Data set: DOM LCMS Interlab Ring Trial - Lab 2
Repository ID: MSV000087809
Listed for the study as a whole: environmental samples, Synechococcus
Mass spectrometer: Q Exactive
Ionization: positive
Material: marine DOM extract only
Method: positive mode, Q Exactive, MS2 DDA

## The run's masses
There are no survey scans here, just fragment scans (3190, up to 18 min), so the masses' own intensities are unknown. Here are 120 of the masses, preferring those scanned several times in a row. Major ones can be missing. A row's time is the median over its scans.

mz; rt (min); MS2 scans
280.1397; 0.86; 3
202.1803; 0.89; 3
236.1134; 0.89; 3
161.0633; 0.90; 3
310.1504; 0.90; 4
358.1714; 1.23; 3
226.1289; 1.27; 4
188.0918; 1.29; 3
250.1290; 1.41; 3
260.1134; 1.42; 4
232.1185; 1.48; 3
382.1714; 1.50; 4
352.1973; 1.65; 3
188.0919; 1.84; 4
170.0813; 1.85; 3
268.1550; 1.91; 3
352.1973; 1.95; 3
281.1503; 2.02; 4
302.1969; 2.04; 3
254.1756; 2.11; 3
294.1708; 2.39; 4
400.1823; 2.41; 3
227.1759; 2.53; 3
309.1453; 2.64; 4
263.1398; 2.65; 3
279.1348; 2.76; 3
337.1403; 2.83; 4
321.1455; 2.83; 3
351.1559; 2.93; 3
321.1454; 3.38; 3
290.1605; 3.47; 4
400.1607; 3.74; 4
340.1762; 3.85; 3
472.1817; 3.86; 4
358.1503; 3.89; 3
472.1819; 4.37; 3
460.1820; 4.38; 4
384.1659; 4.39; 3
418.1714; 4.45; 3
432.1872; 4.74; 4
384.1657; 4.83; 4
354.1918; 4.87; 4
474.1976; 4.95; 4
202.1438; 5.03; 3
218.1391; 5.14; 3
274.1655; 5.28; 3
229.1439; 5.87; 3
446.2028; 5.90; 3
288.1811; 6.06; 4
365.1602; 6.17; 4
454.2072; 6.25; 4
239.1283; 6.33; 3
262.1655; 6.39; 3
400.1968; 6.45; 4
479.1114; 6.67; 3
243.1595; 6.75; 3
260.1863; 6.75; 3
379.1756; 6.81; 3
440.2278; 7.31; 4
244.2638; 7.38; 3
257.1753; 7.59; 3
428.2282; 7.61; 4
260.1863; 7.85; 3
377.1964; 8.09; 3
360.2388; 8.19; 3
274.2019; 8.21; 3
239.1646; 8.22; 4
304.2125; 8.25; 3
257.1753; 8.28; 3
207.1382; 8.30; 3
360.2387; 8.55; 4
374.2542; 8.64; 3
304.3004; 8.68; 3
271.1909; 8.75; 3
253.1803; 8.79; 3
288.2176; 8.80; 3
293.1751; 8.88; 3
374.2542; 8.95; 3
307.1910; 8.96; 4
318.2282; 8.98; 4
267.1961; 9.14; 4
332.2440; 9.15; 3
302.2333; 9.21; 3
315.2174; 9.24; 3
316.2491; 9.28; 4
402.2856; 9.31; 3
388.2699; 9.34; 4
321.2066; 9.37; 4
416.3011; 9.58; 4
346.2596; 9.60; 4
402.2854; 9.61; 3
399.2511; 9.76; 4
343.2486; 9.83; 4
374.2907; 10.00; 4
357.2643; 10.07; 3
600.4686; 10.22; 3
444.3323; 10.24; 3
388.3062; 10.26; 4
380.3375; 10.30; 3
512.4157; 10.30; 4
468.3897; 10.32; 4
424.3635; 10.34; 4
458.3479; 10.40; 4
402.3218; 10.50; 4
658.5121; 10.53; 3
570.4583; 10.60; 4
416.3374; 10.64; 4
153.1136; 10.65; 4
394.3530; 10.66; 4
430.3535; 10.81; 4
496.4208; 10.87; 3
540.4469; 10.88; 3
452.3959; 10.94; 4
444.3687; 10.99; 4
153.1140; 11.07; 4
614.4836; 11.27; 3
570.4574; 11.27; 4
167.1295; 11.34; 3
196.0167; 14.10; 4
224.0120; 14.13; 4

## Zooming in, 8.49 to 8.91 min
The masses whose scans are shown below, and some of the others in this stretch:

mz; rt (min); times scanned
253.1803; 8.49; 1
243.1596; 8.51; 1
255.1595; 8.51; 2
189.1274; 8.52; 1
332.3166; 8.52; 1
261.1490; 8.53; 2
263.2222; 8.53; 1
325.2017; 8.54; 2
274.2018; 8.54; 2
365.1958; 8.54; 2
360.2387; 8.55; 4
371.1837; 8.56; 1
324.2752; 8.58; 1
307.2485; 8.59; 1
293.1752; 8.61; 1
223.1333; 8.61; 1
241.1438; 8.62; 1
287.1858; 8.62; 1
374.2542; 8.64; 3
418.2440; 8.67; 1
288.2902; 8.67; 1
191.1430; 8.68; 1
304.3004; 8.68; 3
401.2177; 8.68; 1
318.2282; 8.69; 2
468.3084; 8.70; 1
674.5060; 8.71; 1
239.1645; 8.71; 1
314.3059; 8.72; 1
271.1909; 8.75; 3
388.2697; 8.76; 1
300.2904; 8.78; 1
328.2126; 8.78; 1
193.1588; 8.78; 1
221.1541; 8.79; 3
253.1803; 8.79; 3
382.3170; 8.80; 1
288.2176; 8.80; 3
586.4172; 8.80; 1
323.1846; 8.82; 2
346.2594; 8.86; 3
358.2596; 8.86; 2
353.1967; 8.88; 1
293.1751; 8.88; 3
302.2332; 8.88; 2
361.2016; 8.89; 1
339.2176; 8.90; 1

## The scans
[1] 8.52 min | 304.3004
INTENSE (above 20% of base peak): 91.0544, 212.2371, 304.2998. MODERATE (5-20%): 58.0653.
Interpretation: [M]+ of C21H38N: Benzododecinium, CCCCCCCCCCCC[N+](C)(C)Cc1ccccc1, or an isomer much like it. Confidence 0.97.
Peak assignments:
- 58.0653 = C3H8N+
- 91.0544 = C7H7+
- 212.2371 = C14H30N+
- 304.2998 = precursor

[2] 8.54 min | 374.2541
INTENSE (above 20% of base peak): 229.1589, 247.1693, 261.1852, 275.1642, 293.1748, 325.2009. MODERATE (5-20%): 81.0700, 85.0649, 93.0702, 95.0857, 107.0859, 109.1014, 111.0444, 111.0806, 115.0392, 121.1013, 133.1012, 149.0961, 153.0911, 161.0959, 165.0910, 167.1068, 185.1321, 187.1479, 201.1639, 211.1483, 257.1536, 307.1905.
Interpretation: C19H36NO6+; most likely C19H32O6 as [M+NH4]+. No structure assigned. Confidence 0.99.
Peak assignments:
- 81.0700 = C6H9+
- 85.0649 = C5H9O+
- 93.0702 = C7H9+
- 95.0857 = C7H11+
- 107.0859 = C8H11+
- 109.1014 = C8H13+
- 111.0444 = C6H7O2+
- 111.0806 = C7H11O+
- 115.0392 = C5H7O3+
- 121.1013 = C9H13+
- 133.1012 = C10H13+
- 149.0961 = C10H13O+
- 153.0911 = C9H13O2+
- 161.0959 = C11H13O+
- 165.0910 = C10H13O2+
- 167.1068 = C10H15O2+
- 185.1321 = C14H17+
- 187.1479 = C14H19+
- 201.1639 = C15H21+
- 211.1483 = C16H19+
- 229.1589 = C16H21O+
- 247.1693 = C16H23O2+
- 257.1536 = C17H21O2+
- 261.1852 = C17H25O2+
- 275.1642 = C17H23O3+
- 293.1748 = C17H25O4+
- 307.1905 = C18H27O4+
- 325.2009 = C18H29O5+

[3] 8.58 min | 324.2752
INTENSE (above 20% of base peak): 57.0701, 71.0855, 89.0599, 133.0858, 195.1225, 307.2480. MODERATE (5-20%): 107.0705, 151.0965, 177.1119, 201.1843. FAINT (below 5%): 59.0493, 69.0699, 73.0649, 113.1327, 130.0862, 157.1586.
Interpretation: [M+NH4]+ of C16H34O5; best candidate, uncertain: CCCCCCCCOCCOCCOCCOCCO. Confidence 0.69.
Peak assignments:
- 57.0701 = C4H9+
- 71.0855 = C5H11+
- 73.0649 = C4H9O+
- 89.0599 = C4H9O2+
- 107.0705 = C4H11O3+
- 133.0858 = C6H13O3+
- 151.0965 = C6H15O4+
- 177.1119 = C8H17O4+
- 195.1225 = C8H19O5+
- 307.2480 = C16H35O5+
Chance of each structure for C16H34O5 [M+NH4]+:
- CCCCCCCCOCCOCCOCCOCCO, p=69%
- other, p=31%

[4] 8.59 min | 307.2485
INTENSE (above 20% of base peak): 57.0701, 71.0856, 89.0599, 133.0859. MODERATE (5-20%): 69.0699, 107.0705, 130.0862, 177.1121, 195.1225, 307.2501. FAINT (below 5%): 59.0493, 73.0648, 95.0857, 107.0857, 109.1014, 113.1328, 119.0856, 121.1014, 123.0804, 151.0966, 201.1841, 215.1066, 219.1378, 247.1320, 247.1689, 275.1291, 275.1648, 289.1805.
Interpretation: Appears at about the same time as scan 3, and the two masses fit one molecule, C16H34O5, as [M+NH4]+ there and [M+H]+ here. That would make the ion C16H35O5+.
Peak assignments:
- 57.0701 = C4H9+
- 69.0699 = C5H9+
- 71.0856 = C5H11+
- 73.0648 = C4H9O+
- 89.0599 = C4H9O2+
- 107.0705 = C4H11O3+
- 113.1328 = C8H17+
- 133.0859 = C6H13O3+
- 151.0966 = C6H15O4+
- 177.1121 = C8H17O4+
- 195.1225 = C8H19O5+
- 201.1841 = C12H25O2+
- 307.2501 = precursor

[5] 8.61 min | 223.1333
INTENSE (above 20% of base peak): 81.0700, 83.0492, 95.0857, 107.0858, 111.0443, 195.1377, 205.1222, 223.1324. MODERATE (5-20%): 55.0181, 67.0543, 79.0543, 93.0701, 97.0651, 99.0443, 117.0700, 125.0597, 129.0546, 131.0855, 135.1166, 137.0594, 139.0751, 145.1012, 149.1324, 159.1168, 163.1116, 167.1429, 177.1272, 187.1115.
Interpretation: Ion formula C13H19O3+; adduct and structure open. Confidence 1.00.
Peak assignments:
- 55.0181 = C3H3O+
- 67.0543 = C5H7+
- 79.0543 = C6H7+
- 81.0700 = C6H9+
- 83.0492 = C5H7O+
- 93.0701 = C7H9+
- 95.0857 = C7H11+
- 97.0651 = C6H9O+
- 99.0443 = C5H7O2+
- 107.0858 = C8H11+
- 111.0443 = C6H7O2+
- 117.0700 = C9H9+
- 125.0597 = C7H9O2+
- 129.0546 = C6H9O3+
- 131.0855 = C10H11+
- 135.1166 = C10H15+
- 137.0594 = C8H9O2+
- 139.0751 = C8H11O2+
- 145.1012 = C11H13+
- 149.1324 = C11H17+
- 159.1168 = C12H15+
- 163.1116 = C11H15O+
- 167.1429 = C11H19O+
- 177.1272 = C12H17O+
- 187.1115 = C13H15O+
- 195.1377 = C12H19O2+
- 205.1222 = C13H17O2+
- 223.1324 = precursor

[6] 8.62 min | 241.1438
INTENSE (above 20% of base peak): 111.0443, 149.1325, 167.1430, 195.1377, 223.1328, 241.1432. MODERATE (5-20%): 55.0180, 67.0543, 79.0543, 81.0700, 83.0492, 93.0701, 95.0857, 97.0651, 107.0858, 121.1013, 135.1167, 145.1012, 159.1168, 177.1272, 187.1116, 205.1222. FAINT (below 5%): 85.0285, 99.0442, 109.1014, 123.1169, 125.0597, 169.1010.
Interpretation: Ion formula C13H21O4+; adduct and structure open. Confidence 0.97.
Peak assignments:
- 55.0180 = C3H3O+
- 67.0543 = C5H7+
- 79.0543 = C6H7+
- 81.0700 = C6H9+
- 83.0492 = C5H7O+
- 93.0701 = C7H9+
- 95.0857 = C7H11+
- 97.0651 = C6H9O+
- 107.0858 = C8H11+
- 111.0443 = C6H7O2+
- 121.1013 = C9H13+
- 123.1169 = C9H15+
- 125.0597 = C7H9O2+
- 135.1167 = C10H15+
- 145.1012 = C11H13+
- 149.1325 = C11H17+
- 159.1168 = C12H15+
- 167.1430 = C11H19O+
- 177.1272 = C12H17O+
- 187.1116 = C13H15O+
- 195.1377 = C12H19O2+
- 205.1222 = C13H17O2+
- 223.1328 = C13H19O3+
- 241.1432 = precursor

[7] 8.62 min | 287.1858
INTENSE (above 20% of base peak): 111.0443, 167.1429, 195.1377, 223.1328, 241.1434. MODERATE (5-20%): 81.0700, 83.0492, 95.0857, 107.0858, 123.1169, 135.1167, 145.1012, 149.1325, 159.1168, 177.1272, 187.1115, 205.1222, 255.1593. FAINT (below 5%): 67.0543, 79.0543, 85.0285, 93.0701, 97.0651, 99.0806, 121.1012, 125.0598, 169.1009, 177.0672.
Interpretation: C15H27O5+; most likely C15H26O5 as [M+H]+. No structure assigned. Confidence 0.99.
Peak assignments:
- 67.0543 = C5H7+
- 81.0700 = C6H9+
- 83.0492 = C5H7O+
- 93.0701 = C7H9+
- 95.0857 = C7H11+
- 107.0858 = C8H11+
- 111.0443 = C6H7O2+
- 123.1169 = C9H15+
- 135.1167 = C10H15+
- 145.1012 = C11H13+
- 149.1325 = C11H17+
- 159.1168 = C12H15+
- 167.1429 = C11H19O+
- 177.1272 = C12H17O+
- 187.1115 = C13H15O+
- 195.1377 = C12H19O2+
- 205.1222 = C13H17O2+
- 223.1328 = C13H19O3+
- 241.1434 = C13H21O4+
- 255.1593 = C14H23O4+

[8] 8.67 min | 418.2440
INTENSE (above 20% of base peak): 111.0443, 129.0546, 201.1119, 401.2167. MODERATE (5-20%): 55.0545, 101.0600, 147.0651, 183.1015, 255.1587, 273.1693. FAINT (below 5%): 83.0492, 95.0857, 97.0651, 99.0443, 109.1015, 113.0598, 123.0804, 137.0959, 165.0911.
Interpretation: Ion formula C20H36NO8+; adduct and structure open. Confidence 1.00.
Peak assignments:
- 55.0545 = C4H7+
- 101.0600 = C5H9O2+
- 111.0443 = C6H7O2+
- 129.0546 = C6H9O3+
- 147.0651 = C6H11O4+
- 183.1015 = C10H15O3+
- 201.1119 = C10H17O4+
- 255.1587 = C14H23O4+
- 273.1693 = C14H25O5+
- 401.2167 = C20H33O8+

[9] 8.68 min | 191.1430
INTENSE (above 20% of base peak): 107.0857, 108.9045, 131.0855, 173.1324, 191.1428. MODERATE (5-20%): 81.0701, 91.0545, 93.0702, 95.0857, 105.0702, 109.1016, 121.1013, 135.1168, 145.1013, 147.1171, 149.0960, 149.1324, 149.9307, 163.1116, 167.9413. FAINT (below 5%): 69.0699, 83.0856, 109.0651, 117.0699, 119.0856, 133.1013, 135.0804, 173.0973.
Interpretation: Ion formula C13H19O+; adduct and structure open. Confidence 1.00.
Peak assignments:
- 69.0699 = C5H9+
- 81.0701 = C6H9+
- 83.0856 = C6H11+
- 91.0545 = C7H7+
- 93.0702 = C7H9+
- 95.0857 = C7H11+
- 105.0702 = C8H9+
- 107.0857 = C8H11+
- 109.0651 = C7H9O+
- 109.1016 = C8H13+
- 117.0699 = C9H9+
- 119.0856 = C9H11+
- 121.1013 = C9H13+
- 131.0855 = C10H11+
- 133.1013 = C10H13+
- 135.0804 = C9H11O+
- 135.1168 = C10H15+
- 145.1013 = C11H13+
- 147.1171 = C11H15+
- 149.0960 = C10H13O+
- 149.1324 = C11H17+
- 163.1116 = C11H15O+
- 173.1324 = C13H17+
- 191.1428 = precursor

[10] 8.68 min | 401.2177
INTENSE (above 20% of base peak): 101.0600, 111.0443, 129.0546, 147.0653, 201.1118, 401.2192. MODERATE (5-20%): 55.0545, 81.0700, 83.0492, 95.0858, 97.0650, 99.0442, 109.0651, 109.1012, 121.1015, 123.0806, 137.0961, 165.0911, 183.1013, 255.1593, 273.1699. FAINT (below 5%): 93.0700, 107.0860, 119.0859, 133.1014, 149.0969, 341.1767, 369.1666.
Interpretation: Ion formula C20H33O8+; adduct and structure open. Confidence 0.99.
Peak assignments:
- 55.0545 = C4H7+
- 81.0700 = C6H9+
- 83.0492 = C5H7O+
- 93.0700 = C7H9+
- 95.0858 = C7H11+
- 97.0650 = C6H9O+
- 99.0442 = C5H7O2+
- 101.0600 = C5H9O2+
- 107.0860 = C8H11+
- 109.0651 = C7H9O+
- 109.1012 = C8H13+
- 111.0443 = C6H7O2+
- 119.0859 = C9H11+
- 121.1015 = C9H13+
- 129.0546 = C6H9O3+
- 133.1014 = C10H13+
- 137.0961 = C9H13O+
- 147.0653 = C6H11O4+
- 149.0969 = C10H13O+
- 165.0911 = C10H13O2+
- 183.1013 = C10H15O3+
- 201.1118 = C10H17O4+
- 255.1593 = C14H23O4+
- 273.1699 = C14H25O5+
- 401.2192 = precursor

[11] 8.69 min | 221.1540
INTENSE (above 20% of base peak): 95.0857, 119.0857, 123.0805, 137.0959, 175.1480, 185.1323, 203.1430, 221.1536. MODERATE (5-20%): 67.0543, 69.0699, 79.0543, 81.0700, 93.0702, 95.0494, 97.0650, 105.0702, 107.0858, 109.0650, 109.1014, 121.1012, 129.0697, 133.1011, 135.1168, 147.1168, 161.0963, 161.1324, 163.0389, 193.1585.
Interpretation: Ion formula C14H21O2+; adduct and structure open. Confidence 1.00.
Peak assignments:
- 67.0543 = C5H7+
- 69.0699 = C5H9+
- 79.0543 = C6H7+
- 81.0700 = C6H9+
- 93.0702 = C7H9+
- 95.0494 = C6H7O+
- 95.0857 = C7H11+
- 97.0650 = C6H9O+
- 105.0702 = C8H9+
- 107.0858 = C8H11+
- 109.0650 = C7H9O+
- 109.1014 = C8H13+
- 119.0857 = C9H11+
- 121.1012 = C9H13+
- 133.1011 = C10H13+
- 135.1168 = C10H15+
- 137.0959 = C9H13O+
- 147.1168 = C11H15+
- 161.0963 = C11H13O+
- 161.1324 = C12H17+
- 175.1480 = C13H19+
- 185.1323 = C14H17+
- 193.1585 = C13H21O+
- 203.1430 = C14H19O+
- 221.1536 = precursor

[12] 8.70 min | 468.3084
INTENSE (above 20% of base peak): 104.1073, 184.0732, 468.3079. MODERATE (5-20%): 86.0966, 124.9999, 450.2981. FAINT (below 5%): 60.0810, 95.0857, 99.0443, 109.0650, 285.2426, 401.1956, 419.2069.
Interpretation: Level 3: LPC 14:0 | C22H46NO7P | [M+H]+.
Peak assignments:
- 60.0810 = C3H10N+
- 86.0966 = C5H12N+
- 104.1073 = C5H14NO+
- 124.9999 = C2H6O4P+
- 184.0732 = C5H15NO4P+
- 450.2981 = C22H45NO6P+
- 468.3079 = precursor

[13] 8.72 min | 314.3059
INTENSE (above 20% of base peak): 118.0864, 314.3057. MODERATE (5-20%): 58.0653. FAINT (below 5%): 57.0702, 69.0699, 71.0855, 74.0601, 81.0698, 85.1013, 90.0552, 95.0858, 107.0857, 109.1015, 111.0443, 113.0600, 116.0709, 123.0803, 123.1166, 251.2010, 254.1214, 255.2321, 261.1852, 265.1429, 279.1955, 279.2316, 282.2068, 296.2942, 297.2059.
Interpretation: C19H40NO2+; most likely C19H40NO2 as [M]+. No structure assigned. Confidence 0.80.
Peak assignments:
- 57.0702 = C4H9+
- 58.0653 = C3H8N+
- 71.0855 = C5H11+
- 85.1013 = C6H13+
- 90.0552 = C3H8NO2+
- 109.1015 = C8H13+
- 118.0864 = C5H12NO2+
- 296.2942 = C19H38NO+
- 314.3057 = precursor
Chance of each structure for C19H40NO2 [M]+:
- (2-methoxy-2-oxoethyl)-dimethyl-tetradecylazanium, CCCCCCCCCCCCCC[N+](C)(C)CC(=O)OC, p=34%
- other, p=66%

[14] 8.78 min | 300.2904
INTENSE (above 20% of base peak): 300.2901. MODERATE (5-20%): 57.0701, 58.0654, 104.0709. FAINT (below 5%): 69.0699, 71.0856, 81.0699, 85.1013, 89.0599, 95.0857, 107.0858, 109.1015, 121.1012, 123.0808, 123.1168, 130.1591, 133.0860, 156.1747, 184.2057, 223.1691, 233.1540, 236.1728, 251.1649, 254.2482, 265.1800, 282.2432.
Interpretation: Ion formula C18H38NO2+; adduct and structure open. Confidence 1.00.
Peak assignments:
- 57.0701 = C4H9+
- 58.0654 = C3H8N+
- 71.0856 = C5H11+
- 85.1013 = C6H13+
- 95.0857 = C7H11+
- 104.0709 = C4H10NO2+
- 109.1015 = C8H13+
- 130.1591 = C8H20N+
- 156.1747 = C10H22N+
- 184.2057 = C12H26N+
- 254.2482 = C16H32NO+
- 300.2901 = precursor
Chance of each structure:
- laurcetium, CCCCCCCCCCCC[N+](C)(C)CC(=O)OCC as [M]+, p=6%
- carboxymethyl-dimethyl-tetradecylazanium, CCCCCCCCCCCCCC[N+](C)(C)CC(=O)O as [M+H]+, p=4%
- other, p=90%

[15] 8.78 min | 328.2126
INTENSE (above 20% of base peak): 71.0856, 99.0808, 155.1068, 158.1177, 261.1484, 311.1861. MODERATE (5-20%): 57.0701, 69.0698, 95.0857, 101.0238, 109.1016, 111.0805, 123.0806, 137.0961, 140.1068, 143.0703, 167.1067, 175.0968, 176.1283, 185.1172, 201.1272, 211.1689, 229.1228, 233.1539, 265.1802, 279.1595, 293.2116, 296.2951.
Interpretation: Ion formula C17H30NO5+; adduct and structure open. Confidence 0.98.
Peak assignments:
- 57.0701 = C4H9+
- 69.0698 = C5H9+
- 71.0856 = C5H11+
- 95.0857 = C7H11+
- 99.0808 = C6H11O+
- 101.0238 = C4H5O3+
- 109.1016 = C8H13+
- 111.0805 = C7H11O+
- 137.0961 = C9H13O+
- 143.0703 = C7H11O3+
- 155.1068 = C9H15O2+
- 158.1177 = C8H16NO2+
- 167.1067 = C10H15O2+
- 175.0968 = C8H15O4+
- 176.1283 = C8H18NO3+
- 185.1172 = C10H17O3+
- 201.1272 = C14H17O+
- 211.1689 = C13H23O2+
- 229.1228 = C15H17O2+
- 233.1539 = C15H21O2+
- 261.1484 = C16H21O3+
- 265.1802 = C16H25O3+
- 279.1595 = C16H23O4+
- 311.1861 = C17H27O5+

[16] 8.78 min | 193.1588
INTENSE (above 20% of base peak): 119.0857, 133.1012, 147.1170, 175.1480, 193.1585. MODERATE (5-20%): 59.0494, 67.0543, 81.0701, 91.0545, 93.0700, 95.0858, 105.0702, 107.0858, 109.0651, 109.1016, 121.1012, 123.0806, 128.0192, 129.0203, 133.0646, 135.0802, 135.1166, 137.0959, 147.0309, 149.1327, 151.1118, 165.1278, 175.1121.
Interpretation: Ion formula C13H21O+; adduct and structure open. Confidence 1.00.
Peak assignments:
- 59.0494 = C3H7O+
- 67.0543 = C5H7+
- 81.0701 = C6H9+
- 91.0545 = C7H7+
- 93.0700 = C7H9+
- 95.0858 = C7H11+
- 105.0702 = C8H9+
- 107.0858 = C8H11+
- 109.0651 = C7H9O+
- 109.1016 = C8H13+
- 119.0857 = C9H11+
- 121.1012 = C9H13+
- 133.1012 = C10H13+
- 135.0802 = C9H11O+
- 135.1166 = C10H15+
- 137.0959 = C9H13O+
- 147.1170 = C11H15+
- 149.1327 = C11H17+
- 151.1118 = C10H15O+
- 165.1278 = C11H17O+
- 175.1480 = C13H19+
- 193.1585 = precursor

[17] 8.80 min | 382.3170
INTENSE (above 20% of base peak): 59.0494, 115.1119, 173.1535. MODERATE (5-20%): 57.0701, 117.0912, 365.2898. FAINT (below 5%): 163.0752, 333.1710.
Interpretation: C19H44NO6+; most likely C19H40O6 as [M+NH4]+. No structure assigned. Confidence 0.98. Likely class: Organooxygen compounds.
Peak assignments:
- 57.0701 = C4H9+
- 59.0494 = C3H7O+
- 115.1119 = C7H15O+
- 117.0912 = C6H13O2+
- 173.1535 = C10H21O2+
- 365.2898 = C19H41O6+
Chance of each structure for C19H40O6 [M+NH4]+:
- 5,8,11,14-tetramethyl-4,7,10,13,16-pentaoxaicosan-2-ol, CCCCOCC(C)OCC(C)OCC(C)OCC(C)OCC(C)O, p=21%
- CCCCOC(C)COC(C)COC(C)COC(C)COC(C)CO, p=10%
- CC(C)COC(C)COC(C)COC(C)COC(C)COC(C)CO, p=6%
- other, p=63%

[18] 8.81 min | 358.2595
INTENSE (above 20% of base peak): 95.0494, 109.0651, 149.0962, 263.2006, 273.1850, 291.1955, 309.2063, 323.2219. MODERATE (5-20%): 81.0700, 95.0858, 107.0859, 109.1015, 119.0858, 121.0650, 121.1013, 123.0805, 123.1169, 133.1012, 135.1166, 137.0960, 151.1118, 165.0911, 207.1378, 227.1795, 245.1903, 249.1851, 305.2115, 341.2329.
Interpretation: Ion formula C19H36NO5+; adduct and structure open. Confidence 1.00.
Peak assignments:
- 81.0700 = C6H9+
- 95.0494 = C6H7O+
- 95.0858 = C7H11+
- 107.0859 = C8H11+
- 109.0651 = C7H9O+
- 109.1015 = C8H13+
- 119.0858 = C9H11+
- 121.0650 = C8H9O+
- 121.1013 = C9H13+
- 123.1169 = C9H15+
- 133.1012 = C10H13+
- 135.1166 = C10H15+
- 137.0960 = C9H13O+
- 149.0962 = C10H13O+
- 151.1118 = C10H15O+
- 165.0911 = C10H13O2+
- 227.1795 = C17H23+
- 245.1903 = C17H25O+
- 249.1851 = C16H25O2+
- 263.2006 = C17H27O2+
- 273.1850 = C18H25O2+
- 291.1955 = C18H27O3+
- 305.2115 = C19H29O3+
- 309.2063 = C18H29O4+
- 323.2219 = C19H31O4+
- 341.2329 = C19H33O5+

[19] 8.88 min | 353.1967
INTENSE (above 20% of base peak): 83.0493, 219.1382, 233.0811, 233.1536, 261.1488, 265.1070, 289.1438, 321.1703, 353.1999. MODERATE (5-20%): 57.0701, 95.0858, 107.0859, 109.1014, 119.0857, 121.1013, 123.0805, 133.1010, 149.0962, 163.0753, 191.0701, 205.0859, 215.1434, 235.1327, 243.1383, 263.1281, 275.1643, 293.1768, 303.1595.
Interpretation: C19H29O6+; most likely C19H28O6 as [M+H]+. No structure assigned. Confidence 0.93.
Peak assignments:
- 57.0701 = C4H9+
- 83.0493 = C5H7O+
- 95.0858 = C7H11+
- 107.0859 = C8H11+
- 109.1014 = C8H13+
- 119.0857 = C9H11+
- 121.1013 = C9H13+
- 133.1010 = C10H13+
- 149.0962 = C10H13O+
- 163.0753 = C10H11O2+
- 191.0701 = C11H11O3+
- 205.0859 = C12H13O3+
- 215.1434 = C15H19O+
- 219.1382 = C14H19O2+
- 233.1536 = C15H21O2+
- 235.1327 = C14H19O3+
- 243.1383 = C16H19O2+
- 261.1488 = C16H21O3+
- 263.1281 = C15H19O4+
- 265.1070 = C14H17O5+
- 275.1643 = C17H23O3+
- 289.1438 = C17H21O4+
- 303.1595 = C18H23O4+
- 321.1703 = C18H25O5+
- 353.1999 = precursor

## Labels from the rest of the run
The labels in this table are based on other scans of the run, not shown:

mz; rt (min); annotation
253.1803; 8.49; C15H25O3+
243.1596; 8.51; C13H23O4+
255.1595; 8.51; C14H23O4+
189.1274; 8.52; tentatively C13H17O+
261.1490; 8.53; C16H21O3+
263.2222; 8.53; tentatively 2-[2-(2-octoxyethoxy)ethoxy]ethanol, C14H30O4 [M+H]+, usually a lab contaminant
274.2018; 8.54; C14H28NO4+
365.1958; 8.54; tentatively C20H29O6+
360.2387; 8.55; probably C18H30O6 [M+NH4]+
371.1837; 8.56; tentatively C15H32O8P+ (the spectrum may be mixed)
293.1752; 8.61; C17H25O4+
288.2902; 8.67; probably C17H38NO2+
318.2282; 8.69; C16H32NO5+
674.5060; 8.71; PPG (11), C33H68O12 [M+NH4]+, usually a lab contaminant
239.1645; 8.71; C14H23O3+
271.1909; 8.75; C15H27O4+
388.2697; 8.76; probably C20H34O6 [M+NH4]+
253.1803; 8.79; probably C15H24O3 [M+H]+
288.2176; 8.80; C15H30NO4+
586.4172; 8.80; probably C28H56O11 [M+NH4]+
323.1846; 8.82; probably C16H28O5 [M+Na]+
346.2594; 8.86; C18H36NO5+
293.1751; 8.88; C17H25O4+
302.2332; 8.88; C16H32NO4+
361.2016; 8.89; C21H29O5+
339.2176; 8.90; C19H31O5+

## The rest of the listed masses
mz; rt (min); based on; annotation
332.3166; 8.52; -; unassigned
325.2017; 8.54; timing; probably [M+H-H2O]+ of the molecule that gives 360.2387 (C18H30O6)
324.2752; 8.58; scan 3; tentatively CCCCCCCCOCCOCCOCCOCCO, C16H34O5 [M+NH4]+, usually a lab contaminant
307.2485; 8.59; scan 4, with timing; probably [M+H]+ of the molecule that gives 324.2752 (tentatively CCCCCCCCOCCOCCOCCOCCO), usually a lab contaminant
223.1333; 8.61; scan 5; C13H19O3+
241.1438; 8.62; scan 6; C13H21O4+
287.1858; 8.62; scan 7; probably C15H26O5 [M+H]+
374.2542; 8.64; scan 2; probably C19H32O6 [M+NH4]+
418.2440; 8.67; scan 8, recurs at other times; C20H36NO8+ (perhaps background, or a peak's tail)
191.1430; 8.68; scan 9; C13H19O+
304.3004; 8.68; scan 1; Benzododecinium or an isomer, C21H38N [M]+, usually a lab contaminant
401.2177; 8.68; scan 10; C20H33O8+
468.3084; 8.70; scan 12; LPC 14:0, C22H46NO7P [M+H]+
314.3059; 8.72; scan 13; probably C19H40NO2 [M]+
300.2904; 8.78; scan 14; C18H38NO2+
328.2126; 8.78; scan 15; C17H30NO5+
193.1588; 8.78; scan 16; C13H21O+
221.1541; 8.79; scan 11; C14H21O2+
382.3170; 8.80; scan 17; probably C19H40O6 [M+NH4]+
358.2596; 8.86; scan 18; C19H36NO5+
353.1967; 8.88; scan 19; probably C19H28O6 [M+H]+

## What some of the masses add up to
- At 8.55 min, 2 masses probably come from one molecule, C18H30O6: 360.2387 [M+NH4]+ and 325.2017 [M+H-H2O]+.
- At 8.58 min, 2 masses probably come from one molecule, tentatively CCCCCCCCOCCOCCOCCOCCO (C16H34O5), usually a lab contaminant: 324.2752 [M+NH4]+ and 307.2485 [M+H]+.